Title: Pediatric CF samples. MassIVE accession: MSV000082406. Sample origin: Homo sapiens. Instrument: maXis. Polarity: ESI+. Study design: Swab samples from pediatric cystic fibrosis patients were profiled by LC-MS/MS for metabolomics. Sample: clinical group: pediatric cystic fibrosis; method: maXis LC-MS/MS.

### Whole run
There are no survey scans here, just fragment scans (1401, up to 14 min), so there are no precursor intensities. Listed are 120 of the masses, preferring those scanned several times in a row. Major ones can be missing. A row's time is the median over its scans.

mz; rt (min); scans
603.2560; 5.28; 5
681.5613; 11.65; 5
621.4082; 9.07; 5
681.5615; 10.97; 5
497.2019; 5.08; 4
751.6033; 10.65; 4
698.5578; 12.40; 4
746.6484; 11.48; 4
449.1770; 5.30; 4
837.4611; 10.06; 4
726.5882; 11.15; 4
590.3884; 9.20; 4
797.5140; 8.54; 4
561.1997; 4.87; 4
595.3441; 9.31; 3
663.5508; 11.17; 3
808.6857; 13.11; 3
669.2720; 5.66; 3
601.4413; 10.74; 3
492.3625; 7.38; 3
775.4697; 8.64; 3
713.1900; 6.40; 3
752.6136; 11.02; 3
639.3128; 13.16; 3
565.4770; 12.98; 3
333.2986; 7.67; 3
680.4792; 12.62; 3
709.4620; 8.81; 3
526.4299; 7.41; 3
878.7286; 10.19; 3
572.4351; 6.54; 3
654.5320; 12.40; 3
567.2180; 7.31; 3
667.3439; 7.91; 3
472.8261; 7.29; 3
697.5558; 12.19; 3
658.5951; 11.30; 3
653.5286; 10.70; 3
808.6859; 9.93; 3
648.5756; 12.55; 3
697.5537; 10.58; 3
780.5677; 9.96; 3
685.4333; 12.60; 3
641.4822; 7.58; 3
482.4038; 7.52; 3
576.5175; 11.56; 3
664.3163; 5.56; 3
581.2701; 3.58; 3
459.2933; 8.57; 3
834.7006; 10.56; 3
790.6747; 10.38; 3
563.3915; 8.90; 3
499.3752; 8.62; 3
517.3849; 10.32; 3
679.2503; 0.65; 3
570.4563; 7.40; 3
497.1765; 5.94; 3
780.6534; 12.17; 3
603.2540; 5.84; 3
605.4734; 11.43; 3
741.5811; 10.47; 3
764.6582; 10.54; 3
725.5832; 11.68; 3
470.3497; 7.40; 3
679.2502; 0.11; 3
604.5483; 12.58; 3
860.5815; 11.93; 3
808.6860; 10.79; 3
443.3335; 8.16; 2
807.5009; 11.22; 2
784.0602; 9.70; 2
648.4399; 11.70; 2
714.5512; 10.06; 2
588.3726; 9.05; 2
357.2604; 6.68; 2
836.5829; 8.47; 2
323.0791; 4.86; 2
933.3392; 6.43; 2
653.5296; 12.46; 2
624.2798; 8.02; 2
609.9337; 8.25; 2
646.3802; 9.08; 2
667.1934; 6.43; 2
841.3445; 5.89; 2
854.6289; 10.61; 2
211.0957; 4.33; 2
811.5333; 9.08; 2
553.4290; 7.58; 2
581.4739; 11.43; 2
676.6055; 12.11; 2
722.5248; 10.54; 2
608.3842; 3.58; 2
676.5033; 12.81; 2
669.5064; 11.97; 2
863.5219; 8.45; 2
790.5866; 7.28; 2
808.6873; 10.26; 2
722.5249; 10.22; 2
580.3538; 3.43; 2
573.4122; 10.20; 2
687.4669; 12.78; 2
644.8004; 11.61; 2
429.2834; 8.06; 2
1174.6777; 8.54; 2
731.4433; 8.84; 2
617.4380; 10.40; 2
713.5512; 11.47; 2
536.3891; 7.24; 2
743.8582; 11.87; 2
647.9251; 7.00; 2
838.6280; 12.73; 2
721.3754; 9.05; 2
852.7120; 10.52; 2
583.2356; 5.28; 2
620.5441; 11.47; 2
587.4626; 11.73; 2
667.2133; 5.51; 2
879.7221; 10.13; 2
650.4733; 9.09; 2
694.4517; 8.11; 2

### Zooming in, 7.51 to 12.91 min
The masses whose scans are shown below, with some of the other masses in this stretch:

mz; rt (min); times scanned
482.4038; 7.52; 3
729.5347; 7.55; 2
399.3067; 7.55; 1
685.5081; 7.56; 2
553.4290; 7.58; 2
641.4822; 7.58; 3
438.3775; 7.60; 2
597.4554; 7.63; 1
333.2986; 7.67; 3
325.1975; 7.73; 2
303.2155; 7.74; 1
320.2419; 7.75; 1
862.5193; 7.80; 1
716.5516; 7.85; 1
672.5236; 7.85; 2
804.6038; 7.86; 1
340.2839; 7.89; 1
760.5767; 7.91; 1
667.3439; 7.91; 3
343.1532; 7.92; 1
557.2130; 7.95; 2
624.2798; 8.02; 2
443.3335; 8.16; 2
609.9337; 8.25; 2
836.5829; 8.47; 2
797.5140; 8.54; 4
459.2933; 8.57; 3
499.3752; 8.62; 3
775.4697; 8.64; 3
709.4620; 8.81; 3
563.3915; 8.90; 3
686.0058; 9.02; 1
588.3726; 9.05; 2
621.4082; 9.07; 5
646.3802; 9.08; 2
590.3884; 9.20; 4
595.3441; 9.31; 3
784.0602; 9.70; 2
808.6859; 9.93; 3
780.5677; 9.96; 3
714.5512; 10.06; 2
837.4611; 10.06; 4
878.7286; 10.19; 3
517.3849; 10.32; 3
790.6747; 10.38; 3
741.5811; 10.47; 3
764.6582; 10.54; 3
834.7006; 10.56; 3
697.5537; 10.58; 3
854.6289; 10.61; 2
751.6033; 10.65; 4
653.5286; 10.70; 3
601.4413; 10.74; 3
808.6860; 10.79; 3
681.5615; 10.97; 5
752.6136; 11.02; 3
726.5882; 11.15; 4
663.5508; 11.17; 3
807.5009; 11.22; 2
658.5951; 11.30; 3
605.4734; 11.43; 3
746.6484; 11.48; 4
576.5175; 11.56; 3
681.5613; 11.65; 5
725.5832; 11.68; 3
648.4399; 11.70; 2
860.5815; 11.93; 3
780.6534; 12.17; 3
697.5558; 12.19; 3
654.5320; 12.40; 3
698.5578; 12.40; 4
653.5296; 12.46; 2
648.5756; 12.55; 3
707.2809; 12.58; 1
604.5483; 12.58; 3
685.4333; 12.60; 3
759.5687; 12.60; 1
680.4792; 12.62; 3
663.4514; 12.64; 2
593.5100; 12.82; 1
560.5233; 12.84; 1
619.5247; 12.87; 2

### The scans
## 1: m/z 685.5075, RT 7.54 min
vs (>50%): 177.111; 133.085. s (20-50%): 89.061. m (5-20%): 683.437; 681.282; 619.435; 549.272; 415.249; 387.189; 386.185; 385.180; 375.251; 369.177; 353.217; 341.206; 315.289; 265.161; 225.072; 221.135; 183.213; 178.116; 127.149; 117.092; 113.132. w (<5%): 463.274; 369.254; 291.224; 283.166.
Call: Ion formula probably C35H73O12+. Likely class: Organooxygen compounds.
Peak assignments: m/z 375.251 C23H35O4+ | m/z 353.217 C16H33O8+ | m/z 315.289 C19H39O3+ | m/z 177.111 C8H17O4+ | m/z 133.085 C6H13O3+ | m/z 127.149 C9H19+ | m/z 113.132 C8H17+
Possible structures for C35H72O12 [M+H]+ (probability): 0.13 CCCCCCCCCCCCCOCCOCCOCCOCCOCCOCCOCCOCCOCCOCCOCCO | 0.05 CC(C)CCCCCCCCCCOCCOCCOCCOCCOCCOCCOCCOCCOCCOCCOCCO | 0.82 something else

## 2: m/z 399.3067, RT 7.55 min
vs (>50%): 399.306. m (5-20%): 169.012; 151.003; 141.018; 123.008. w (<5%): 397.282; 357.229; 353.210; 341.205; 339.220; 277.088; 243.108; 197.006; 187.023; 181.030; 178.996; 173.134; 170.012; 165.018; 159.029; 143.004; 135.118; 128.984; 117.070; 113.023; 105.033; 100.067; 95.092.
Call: Low-mass fragments fit 117.070 C9H9+, 113.023 C5H5O3+.

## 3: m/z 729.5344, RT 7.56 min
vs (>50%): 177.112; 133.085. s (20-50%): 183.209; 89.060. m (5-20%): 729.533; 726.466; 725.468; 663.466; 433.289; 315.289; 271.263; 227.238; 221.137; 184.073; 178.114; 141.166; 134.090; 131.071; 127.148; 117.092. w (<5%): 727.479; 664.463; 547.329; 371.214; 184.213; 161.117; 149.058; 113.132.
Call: Tentatively CCCCCCCCCCCCCOCCOCCOCCOCCOCCOCCOCCOCCOCCOCCOCCOCCO or a related isomer (C37H76O13, [M+H]+). Likely class: Organooxygen compounds.
Peak assignments: m/z 729.533 precursor | m/z 663.466 C35H67O11+ | m/z 547.329 C24H51O13+ | m/z 315.289 C19H39O3+ | m/z 271.263 C17H35O2+ | m/z 221.137 C10H21O5+ | m/z 177.112 C8H17O4+ | m/z 161.117 C8H17O3+ | m/z 133.085 C6H13O3+ | m/z 131.071 C6H11O3+ | m/z 127.148 C9H19+ | m/z 117.092 C6H13O2+ | m/z 113.132 C8H17+ | m/z 89.060 C4H9O2+
Possible structures for C37H76O13 [M+H]+ (probability): 0.36 CCCCCCCCCCCCCOCCOCCOCCOCCOCCOCCOCCOCCOCCOCCOCCOCCO | 0.06 CC(C)CCCCCCCCCCOCCOCCOCCOCCOCCOCCOCCOCCOCCOCCOCCOCCO | 0.05 CCCCCCC(CCCCC)COCCOCCOCCOCCOCCOCCOCCOCCOCCOCCOCCOCCO | 0.04 CCCCCCCC(CCCCC)OCCOCCOCCOCCOCCOCCOCCOCCOCCOCCOCCOCCO | 0.49 something else

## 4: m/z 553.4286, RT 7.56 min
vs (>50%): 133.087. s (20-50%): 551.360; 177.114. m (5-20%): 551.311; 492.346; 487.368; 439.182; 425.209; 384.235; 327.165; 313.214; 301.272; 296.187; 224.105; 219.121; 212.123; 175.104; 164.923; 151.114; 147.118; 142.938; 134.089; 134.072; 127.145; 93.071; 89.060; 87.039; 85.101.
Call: Ion formula probably C29H61O9+. Some main peaks are unassigned, so the spectrum may be mixed.

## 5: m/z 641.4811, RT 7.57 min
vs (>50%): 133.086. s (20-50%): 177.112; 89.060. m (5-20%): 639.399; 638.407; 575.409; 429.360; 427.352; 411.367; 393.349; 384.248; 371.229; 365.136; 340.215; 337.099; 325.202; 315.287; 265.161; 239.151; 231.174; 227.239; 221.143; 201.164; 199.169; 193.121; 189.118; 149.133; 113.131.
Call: C33H69O11+; most likely C33H68O11 as [M+H]+. No structure assigned. Likely class: Organooxygen compounds.
Peak assignments: m/z 315.287 C19H39O3+ | m/z 231.174 C16H23O+ | m/z 201.164 C15H21+ | m/z 199.169 C12H23O2+ | m/z 193.121 C12H17O2+ | m/z 177.112 C8H17O4+ | m/z 149.133 C11H17+ | m/z 133.086 C6H13O3+ | m/z 89.060 C4H9O2+
Possible structures for C33H68O11 [M+H]+ (probability): 0.19 C13-Alcohol-10-ethoxylate, CCCCCCCCCCCCCOCCOCCOCCOCCOCCOCCOCCOCCOCCOCCO | 0.81 something else

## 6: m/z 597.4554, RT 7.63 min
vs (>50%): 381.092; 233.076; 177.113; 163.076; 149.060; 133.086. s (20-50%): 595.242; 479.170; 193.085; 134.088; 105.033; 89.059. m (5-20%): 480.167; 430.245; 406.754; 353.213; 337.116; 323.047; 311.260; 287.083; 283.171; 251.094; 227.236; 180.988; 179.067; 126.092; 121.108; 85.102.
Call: Ion formula probably C31H65O10+. This scan alone may not settle the call.

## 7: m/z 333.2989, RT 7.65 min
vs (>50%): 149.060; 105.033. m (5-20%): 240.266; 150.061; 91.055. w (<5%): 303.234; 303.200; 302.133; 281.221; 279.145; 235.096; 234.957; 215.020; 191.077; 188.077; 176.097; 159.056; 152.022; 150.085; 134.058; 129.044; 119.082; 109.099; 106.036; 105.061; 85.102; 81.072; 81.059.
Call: Ion formula probably C19H41O4+. This scan alone may not settle the call.

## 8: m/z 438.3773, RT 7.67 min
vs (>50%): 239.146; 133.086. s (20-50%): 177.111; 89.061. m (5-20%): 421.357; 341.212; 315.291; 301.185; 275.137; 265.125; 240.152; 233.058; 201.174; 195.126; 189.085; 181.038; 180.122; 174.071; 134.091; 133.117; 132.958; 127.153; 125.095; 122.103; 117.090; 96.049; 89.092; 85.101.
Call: Ion formula probably C23H52NO6+.
Peak assignments: m/z 180.122 C7H18NO4+ | m/z 125.095 C8H13O+ | m/z 117.090 C6H13O2+ | m/z 85.101 C6H13+
Possible structures for C23H48O6 [M+NH4]+ (probability): 0.38 2-[2-[2-[2-(2-tridecoxyethoxy)ethoxy]ethoxy]ethoxy]ethanol, CCCCCCCCCCCCCOCCOCCOCCOCCOCCO | 0.62 something else

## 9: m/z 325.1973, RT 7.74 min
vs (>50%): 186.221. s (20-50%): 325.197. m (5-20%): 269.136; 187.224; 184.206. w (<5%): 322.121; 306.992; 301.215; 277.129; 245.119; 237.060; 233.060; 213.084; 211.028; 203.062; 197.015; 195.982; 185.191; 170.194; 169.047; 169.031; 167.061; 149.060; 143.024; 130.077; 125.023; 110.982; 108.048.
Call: Ion formula probably C16H30NaO5+. Another ion of the same compound would help confirm this. Some main peaks are unassigned, so the spectrum may be mixed.

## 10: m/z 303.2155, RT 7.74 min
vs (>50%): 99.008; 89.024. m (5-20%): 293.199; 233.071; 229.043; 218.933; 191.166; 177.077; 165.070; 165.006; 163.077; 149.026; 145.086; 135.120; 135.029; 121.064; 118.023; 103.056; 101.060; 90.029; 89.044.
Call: Ion formula probably C16H31O5+.
Peak assignments: m/z 145.086 C7H13O3+ | m/z 135.029 C4H7O5+ | m/z 121.064 C8H9O+ | m/z 101.060 C5H9O2+ | m/z 99.008 C4H3O3+ | m/z 89.024 C3H5O3+
Possible structures for C16H30O5 [M+H]+ (probability): 0.08 dihexyl 2-hydroxybutanedioate, CCCCCCOC(=O)CC(O)C(=O)OCCCCCC | 0.05 hexyl 2-(2-hexoxy-2-oxoethoxy)acetate, CCCCCCOC(=O)COCC(=O)OCCCCCC | 0.04 4-dodecoxy-2-hydroxy-4-oxobutanoic acid, CCCCCCCCCCCCOC(=O)CC(O)C(=O)O | 0.83 something else

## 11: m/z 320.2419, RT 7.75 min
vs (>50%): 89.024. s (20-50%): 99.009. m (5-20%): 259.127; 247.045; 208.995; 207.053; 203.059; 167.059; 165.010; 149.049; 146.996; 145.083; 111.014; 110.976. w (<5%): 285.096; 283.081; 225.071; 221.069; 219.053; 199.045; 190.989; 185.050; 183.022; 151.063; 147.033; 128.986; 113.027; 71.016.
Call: Ion formula probably C16H34NO5+. This scan alone may not settle the call.

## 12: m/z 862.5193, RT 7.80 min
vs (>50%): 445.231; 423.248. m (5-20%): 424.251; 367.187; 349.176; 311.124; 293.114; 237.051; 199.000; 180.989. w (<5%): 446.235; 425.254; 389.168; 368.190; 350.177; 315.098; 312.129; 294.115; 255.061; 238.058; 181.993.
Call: Ion formula probably C40H82NO14P2+. Another ion of the same compound would help confirm this.
Peak assignments: m/z 445.231 C21H35NO9+• | m/z 423.248 C20H40O7P+ | m/z 367.187 C16H32O7P+ | m/z 349.176 C16H30O6P+ | m/z 311.124 C12H24O7P+ | m/z 293.114 C12H22O6P+ | m/z 237.051 C8H14O6P+ | m/z 199.000 C4H8O7P+ | m/z 180.989 C4H6O6P+

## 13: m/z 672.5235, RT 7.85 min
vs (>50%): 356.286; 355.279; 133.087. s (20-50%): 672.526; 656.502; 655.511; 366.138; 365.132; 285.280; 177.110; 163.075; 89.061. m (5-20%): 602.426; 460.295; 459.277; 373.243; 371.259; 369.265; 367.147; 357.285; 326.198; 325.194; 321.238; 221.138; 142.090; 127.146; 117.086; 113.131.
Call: Ion formula probably C34H74NO11+. This scan alone may not settle the call.

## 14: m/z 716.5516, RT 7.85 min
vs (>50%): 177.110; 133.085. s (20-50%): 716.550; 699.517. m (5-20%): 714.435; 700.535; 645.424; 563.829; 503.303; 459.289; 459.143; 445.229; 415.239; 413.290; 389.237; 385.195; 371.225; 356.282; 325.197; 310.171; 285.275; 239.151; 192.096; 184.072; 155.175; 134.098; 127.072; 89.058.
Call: Ion formula probably C36H78NO12+. This scan alone may not settle the call.

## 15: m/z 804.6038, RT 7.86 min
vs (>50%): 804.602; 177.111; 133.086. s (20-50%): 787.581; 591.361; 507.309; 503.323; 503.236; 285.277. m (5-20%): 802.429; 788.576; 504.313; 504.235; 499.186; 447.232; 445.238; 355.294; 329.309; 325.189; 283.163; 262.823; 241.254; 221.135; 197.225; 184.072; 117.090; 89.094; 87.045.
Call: Low-mass fragments fit 133.086 C6H13O3+. Often a marker: 133.086 (polyethylene glycol unit); isomers are possible.

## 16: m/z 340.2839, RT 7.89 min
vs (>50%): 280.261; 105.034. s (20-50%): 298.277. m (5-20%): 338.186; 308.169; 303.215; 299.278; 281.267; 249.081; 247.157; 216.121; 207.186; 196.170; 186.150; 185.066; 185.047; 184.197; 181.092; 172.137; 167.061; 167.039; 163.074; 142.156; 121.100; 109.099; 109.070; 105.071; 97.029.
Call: Ion formula probably C20H38NO3+. Some main peaks are unassigned, so the spectrum may be mixed.

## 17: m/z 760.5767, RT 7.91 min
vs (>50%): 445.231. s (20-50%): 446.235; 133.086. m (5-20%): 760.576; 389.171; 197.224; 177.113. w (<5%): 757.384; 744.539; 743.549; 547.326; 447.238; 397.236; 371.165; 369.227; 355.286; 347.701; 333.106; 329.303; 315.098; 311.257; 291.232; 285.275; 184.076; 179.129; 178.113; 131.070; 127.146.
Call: C38H82NO13+; most likely C38H78O13 as [M+NH4]+. No structure assigned. Some main peaks are unassigned, so the spectrum may be mixed.

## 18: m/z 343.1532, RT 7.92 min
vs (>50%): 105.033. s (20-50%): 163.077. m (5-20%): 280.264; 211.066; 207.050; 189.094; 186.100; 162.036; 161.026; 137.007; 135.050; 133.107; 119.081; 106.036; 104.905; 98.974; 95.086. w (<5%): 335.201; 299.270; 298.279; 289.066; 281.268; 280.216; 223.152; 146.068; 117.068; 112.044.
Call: Likely Di(propylene glycol) dibenzoate, CC(COCC(C)OC(=O)c1ccccc1)OC(=O)c1ccccc1 or a close isomer (C20H22O5, [M+H]+).
Peak assignments: m/z 105.033 C7H5O+
Possible structures for C20H22O5 [M+H]+ (probability): 0.43 Di(propylene glycol) dibenzoate, CC(COCC(C)OC(=O)c1ccccc1)OC(=O)c1ccccc1 | 0.12 3-(2-benzoyloxypropoxy)propyl benzoate, CC(COCCCOC(=O)c1ccccc1)OC(=O)c1ccccc1 | 0.10 2-(2-benzoyloxypropoxy)propyl benzoate, CC(COC(=O)c1ccccc1)OCC(C)OC(=O)c1ccccc1 | 0.35 something else

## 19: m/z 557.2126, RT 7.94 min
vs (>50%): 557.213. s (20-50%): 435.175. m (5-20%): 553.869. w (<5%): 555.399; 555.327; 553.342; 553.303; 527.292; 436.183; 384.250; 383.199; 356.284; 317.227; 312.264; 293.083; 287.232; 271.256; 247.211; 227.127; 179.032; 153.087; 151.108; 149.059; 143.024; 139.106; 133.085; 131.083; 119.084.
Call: Ion formula probably C31H34NaO8+.
Peak assignments: m/z 557.213 precursor | m/z 436.183 C24H29NaO6+• | m/z 435.175 C24H28NaO6+ | m/z 317.227 C24H29+ | m/z 227.127 C12H19O4+ | m/z 179.032 C7H8NaO4+ | m/z 153.087 C7H14NaO2+ | m/z 149.059 C9H9O2+

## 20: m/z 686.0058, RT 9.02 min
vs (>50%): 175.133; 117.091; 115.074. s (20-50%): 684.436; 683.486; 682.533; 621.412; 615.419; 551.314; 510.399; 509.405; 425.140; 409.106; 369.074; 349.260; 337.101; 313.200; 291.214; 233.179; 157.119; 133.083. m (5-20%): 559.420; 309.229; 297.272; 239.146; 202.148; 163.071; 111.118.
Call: Low-mass fragments fit 117.091 C6H13O2+.

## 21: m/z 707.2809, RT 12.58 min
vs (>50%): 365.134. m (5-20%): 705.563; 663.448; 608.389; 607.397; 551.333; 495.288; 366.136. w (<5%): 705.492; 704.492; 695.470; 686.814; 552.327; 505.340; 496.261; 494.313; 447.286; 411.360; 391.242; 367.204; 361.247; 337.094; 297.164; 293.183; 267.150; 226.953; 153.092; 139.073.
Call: Ion formula probably C40H44NaO10+.
Peak assignments: m/z 495.288 C34H39O3+ | m/z 365.134 C20H22NaO5+

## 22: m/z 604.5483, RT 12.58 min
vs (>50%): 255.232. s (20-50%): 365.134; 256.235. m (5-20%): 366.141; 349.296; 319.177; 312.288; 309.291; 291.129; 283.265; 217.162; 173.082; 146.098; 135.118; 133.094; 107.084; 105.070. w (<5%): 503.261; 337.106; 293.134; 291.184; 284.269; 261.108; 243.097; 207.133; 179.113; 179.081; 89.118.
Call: Low-mass fragments fit 107.084 C8H11+, 105.070 C8H9+. Formula candidates: C35H74NO6+, score 0.15.

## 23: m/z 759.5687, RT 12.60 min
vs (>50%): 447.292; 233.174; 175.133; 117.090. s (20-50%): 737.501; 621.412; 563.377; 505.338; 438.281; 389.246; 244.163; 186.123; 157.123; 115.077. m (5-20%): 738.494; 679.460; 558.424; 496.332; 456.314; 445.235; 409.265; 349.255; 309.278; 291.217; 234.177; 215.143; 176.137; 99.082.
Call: Ion formula probably C42H81NO8P+. The selected precursor is its M+1 isotope peak.

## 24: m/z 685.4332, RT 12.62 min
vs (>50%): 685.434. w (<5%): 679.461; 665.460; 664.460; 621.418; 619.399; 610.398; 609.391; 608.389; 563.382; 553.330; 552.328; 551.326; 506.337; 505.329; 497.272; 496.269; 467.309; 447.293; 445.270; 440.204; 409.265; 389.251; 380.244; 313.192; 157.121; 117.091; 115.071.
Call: Ion formula C42H63NaO4P+; adduct and structure open. Another ion of the same compound would help confirm this.

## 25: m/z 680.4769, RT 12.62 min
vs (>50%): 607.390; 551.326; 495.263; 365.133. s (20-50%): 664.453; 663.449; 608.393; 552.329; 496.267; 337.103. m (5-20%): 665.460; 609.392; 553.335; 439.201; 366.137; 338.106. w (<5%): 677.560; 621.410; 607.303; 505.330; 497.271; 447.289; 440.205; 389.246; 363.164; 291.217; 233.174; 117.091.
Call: Likely Tris(2,4-di-tert-butylphenyl)phosphate, CC(C)(C)c1ccc(OP(=O)(Oc2ccc(C(C)(C)C)cc2C(C)(C)C)Oc2ccc(C(C)(C)C)cc2C(C)(C)C)c(C(C)(C)C)c1 (C42H63O4P, [M+NH4]+). Likely class: Organic phosphoric acids and derivatives. This scan alone may not settle the call.
Peak assignments: m/z 663.449 C42H64O4P+ (NH3 lost) | m/z 607.390 C38H56O4P+ (C4H11N lost) | m/z 551.326 C34H48O4P+ | m/z 495.263 C30H40O4P+ | m/z 439.201 C26H32O4P+
Possible structures for C42H63O4P [M+NH4]+ (probability): 0.74 Tris(2,4-di-tert-butylphenyl)phosphate, CC(C)(C)c1ccc(OP(=O)(Oc2ccc(C(C)(C)C)cc2C(C)(C)C)Oc2ccc(C(C)(C)C)cc2C(C)(C)C)c(C(C)(C)C)c1 | 0.26 something else

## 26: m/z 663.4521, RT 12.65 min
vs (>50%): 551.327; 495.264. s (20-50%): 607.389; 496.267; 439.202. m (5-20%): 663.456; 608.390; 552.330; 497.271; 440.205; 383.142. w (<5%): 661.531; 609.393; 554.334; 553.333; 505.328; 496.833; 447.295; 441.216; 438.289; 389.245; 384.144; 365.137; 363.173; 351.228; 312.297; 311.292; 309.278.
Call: Comes out with scan 25, and the two masses fit one molecule, C42H63O4P, as [M+NH4]+ there and [M+H]+ here. Level 2: Tris(2,4-di-tert-butylphenyl)phosphate | C42H63O4P | [M+H]+ | CC(C)(C)c1ccc(OP(=O)(Oc2ccc(C(C)(C)C)cc2C(C)(C)C)Oc2ccc(C(C)(C)C)cc2C(C)(C)C)c(C(C)(C)C)c1. (Organic phosphoric acids and derivatives).
Peak assignments: m/z 663.456 precursor | m/z 607.389 C38H56O4P+ (C4H8 lost) | m/z 551.327 C34H48O4P+ | m/z 495.264 C30H40O4P+ | m/z 439.202 C26H32O4P+

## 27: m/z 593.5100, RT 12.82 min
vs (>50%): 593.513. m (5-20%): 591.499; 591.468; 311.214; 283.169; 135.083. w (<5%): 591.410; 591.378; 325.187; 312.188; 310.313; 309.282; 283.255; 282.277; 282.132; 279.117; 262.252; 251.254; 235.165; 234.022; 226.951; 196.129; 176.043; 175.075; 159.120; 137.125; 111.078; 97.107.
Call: Ion formula probably C35H70NaO5+. Another ion of the same compound would help confirm this.

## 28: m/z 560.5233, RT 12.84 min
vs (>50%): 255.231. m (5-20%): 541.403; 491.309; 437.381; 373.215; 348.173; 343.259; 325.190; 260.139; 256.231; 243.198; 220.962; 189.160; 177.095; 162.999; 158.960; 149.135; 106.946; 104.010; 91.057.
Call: C33H70NO5+; most likely C33H66O5 as [M+NH4]+. No structure assigned. This scan alone may not settle the call.
Peak assignments: m/z 255.231 C16H31O2+

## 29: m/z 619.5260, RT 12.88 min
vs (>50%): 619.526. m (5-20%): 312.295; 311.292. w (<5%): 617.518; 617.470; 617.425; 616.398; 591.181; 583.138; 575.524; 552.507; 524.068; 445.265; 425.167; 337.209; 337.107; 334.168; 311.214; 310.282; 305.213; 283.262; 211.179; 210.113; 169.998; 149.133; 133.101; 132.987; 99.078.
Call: Ion formula probably C37H72NaO5+. Another ion of the same compound would help confirm this.

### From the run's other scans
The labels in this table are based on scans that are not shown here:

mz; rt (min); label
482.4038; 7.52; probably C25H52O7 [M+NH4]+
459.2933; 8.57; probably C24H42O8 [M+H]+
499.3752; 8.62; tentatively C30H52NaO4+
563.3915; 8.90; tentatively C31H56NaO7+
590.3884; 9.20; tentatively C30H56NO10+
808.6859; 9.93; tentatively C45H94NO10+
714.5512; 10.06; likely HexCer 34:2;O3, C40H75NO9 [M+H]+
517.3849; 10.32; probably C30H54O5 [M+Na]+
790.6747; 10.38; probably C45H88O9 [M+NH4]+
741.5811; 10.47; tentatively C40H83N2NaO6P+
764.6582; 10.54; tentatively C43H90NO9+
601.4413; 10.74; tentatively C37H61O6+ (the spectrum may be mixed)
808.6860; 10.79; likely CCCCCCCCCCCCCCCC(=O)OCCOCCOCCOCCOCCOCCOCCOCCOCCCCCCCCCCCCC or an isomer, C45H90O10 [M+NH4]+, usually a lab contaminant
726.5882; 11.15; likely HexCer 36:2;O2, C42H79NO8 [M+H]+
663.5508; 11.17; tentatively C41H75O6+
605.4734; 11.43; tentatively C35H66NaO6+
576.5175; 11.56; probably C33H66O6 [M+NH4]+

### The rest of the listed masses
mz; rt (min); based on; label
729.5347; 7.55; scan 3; tentatively CCCCCCCCCCCCCOCCOCCOCCOCCOCCOCCOCCOCCOCCOCCOCCOCCO or an isomer, C37H76O13 [M+H]+, usually a lab contaminant
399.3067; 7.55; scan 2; unknown
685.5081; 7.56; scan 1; tentatively C35H73O12+
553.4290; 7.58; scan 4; tentatively C29H61O9+ (the spectrum may be mixed)
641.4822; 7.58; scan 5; probably C33H68O11 [M+H]+
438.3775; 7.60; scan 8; tentatively C23H52NO6+
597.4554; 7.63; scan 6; tentatively C31H65O10+
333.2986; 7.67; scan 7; tentatively C19H41O4+
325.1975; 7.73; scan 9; tentatively C16H30NaO5+ (the spectrum may be mixed)
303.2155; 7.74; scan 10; tentatively C16H31O5+
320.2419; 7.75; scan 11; tentatively C16H34NO5+
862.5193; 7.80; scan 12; tentatively C40H82NO14P2+
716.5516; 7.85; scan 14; tentatively C36H78NO12+
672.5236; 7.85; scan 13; tentatively C34H74NO11+
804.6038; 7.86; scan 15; unknown
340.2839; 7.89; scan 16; tentatively C20H38NO3+ (the spectrum may be mixed)
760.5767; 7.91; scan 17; probably C38H78O13 [M+NH4]+ (the spectrum may be mixed)
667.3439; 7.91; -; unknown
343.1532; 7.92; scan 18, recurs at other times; likely Di(propylene glycol) dibenzoate or an isomer, C20H22O5 [M+H]+, usually a lab contaminant (perhaps background, or a peak's tail)
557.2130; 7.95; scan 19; tentatively C31H34NaO8+
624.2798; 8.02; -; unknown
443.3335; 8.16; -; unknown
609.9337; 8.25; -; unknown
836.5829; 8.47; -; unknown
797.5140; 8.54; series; probably an ethoxylated polymer, in a series with steps of C2H4O
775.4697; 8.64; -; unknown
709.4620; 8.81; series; probably an ethoxylated polymer, in a series with steps of C2H4O
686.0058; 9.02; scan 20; unknown
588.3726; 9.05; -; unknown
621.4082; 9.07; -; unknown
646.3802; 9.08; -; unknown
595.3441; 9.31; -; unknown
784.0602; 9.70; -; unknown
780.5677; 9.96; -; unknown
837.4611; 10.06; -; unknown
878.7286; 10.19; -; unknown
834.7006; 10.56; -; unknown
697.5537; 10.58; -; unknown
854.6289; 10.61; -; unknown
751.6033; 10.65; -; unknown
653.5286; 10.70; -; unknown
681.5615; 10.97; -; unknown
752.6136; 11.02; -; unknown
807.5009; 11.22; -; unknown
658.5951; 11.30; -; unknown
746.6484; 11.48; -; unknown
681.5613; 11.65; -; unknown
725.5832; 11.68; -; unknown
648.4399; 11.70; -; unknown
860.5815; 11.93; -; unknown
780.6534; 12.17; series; probably an ethoxylated polymer, in a series with steps of C2H4O
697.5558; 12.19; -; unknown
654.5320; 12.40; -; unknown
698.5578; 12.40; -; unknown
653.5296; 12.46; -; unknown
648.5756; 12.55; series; probably an ethoxylated polymer, in a series with steps of C2H4O
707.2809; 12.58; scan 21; tentatively C40H44NaO10+
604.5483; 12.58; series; probably an ethoxylated polymer, in a series with steps of C2H4O
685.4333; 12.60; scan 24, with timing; probably [M+Na]+ of the molecule that gives 663.4514 (putatively Tris(2,4-di-tert-butylphenyl)phosphate), usually a lab contaminant
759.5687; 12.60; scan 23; perhaps an isotope peak of C42H81NO8P+
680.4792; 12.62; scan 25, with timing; probably [M+NH4]+ of the molecule that gives 663.4514 (putatively Tris(2,4-di-tert-butylphenyl)phosphate), usually a lab contaminant
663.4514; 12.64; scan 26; putatively Tris(2,4-di-tert-butylphenyl)phosphate, C42H63O4P [M+H]+, usually a lab contaminant
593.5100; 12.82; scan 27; tentatively C35H70NaO5+
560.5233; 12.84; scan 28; probably C33H66O5 [M+NH4]+, in a PEG-type series, so probably a contaminant
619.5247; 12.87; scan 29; tentatively C37H72NaO5+

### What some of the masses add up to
- At 12.64 min, 3 masses probably come from one molecule, putatively Tris(2,4-di-tert-butylphenyl)phosphate (C42H63O4P), usually a lab contaminant: 663.4514 [M+H]+, 685.4333 [M+Na]+ and 680.4792 [M+NH4]+.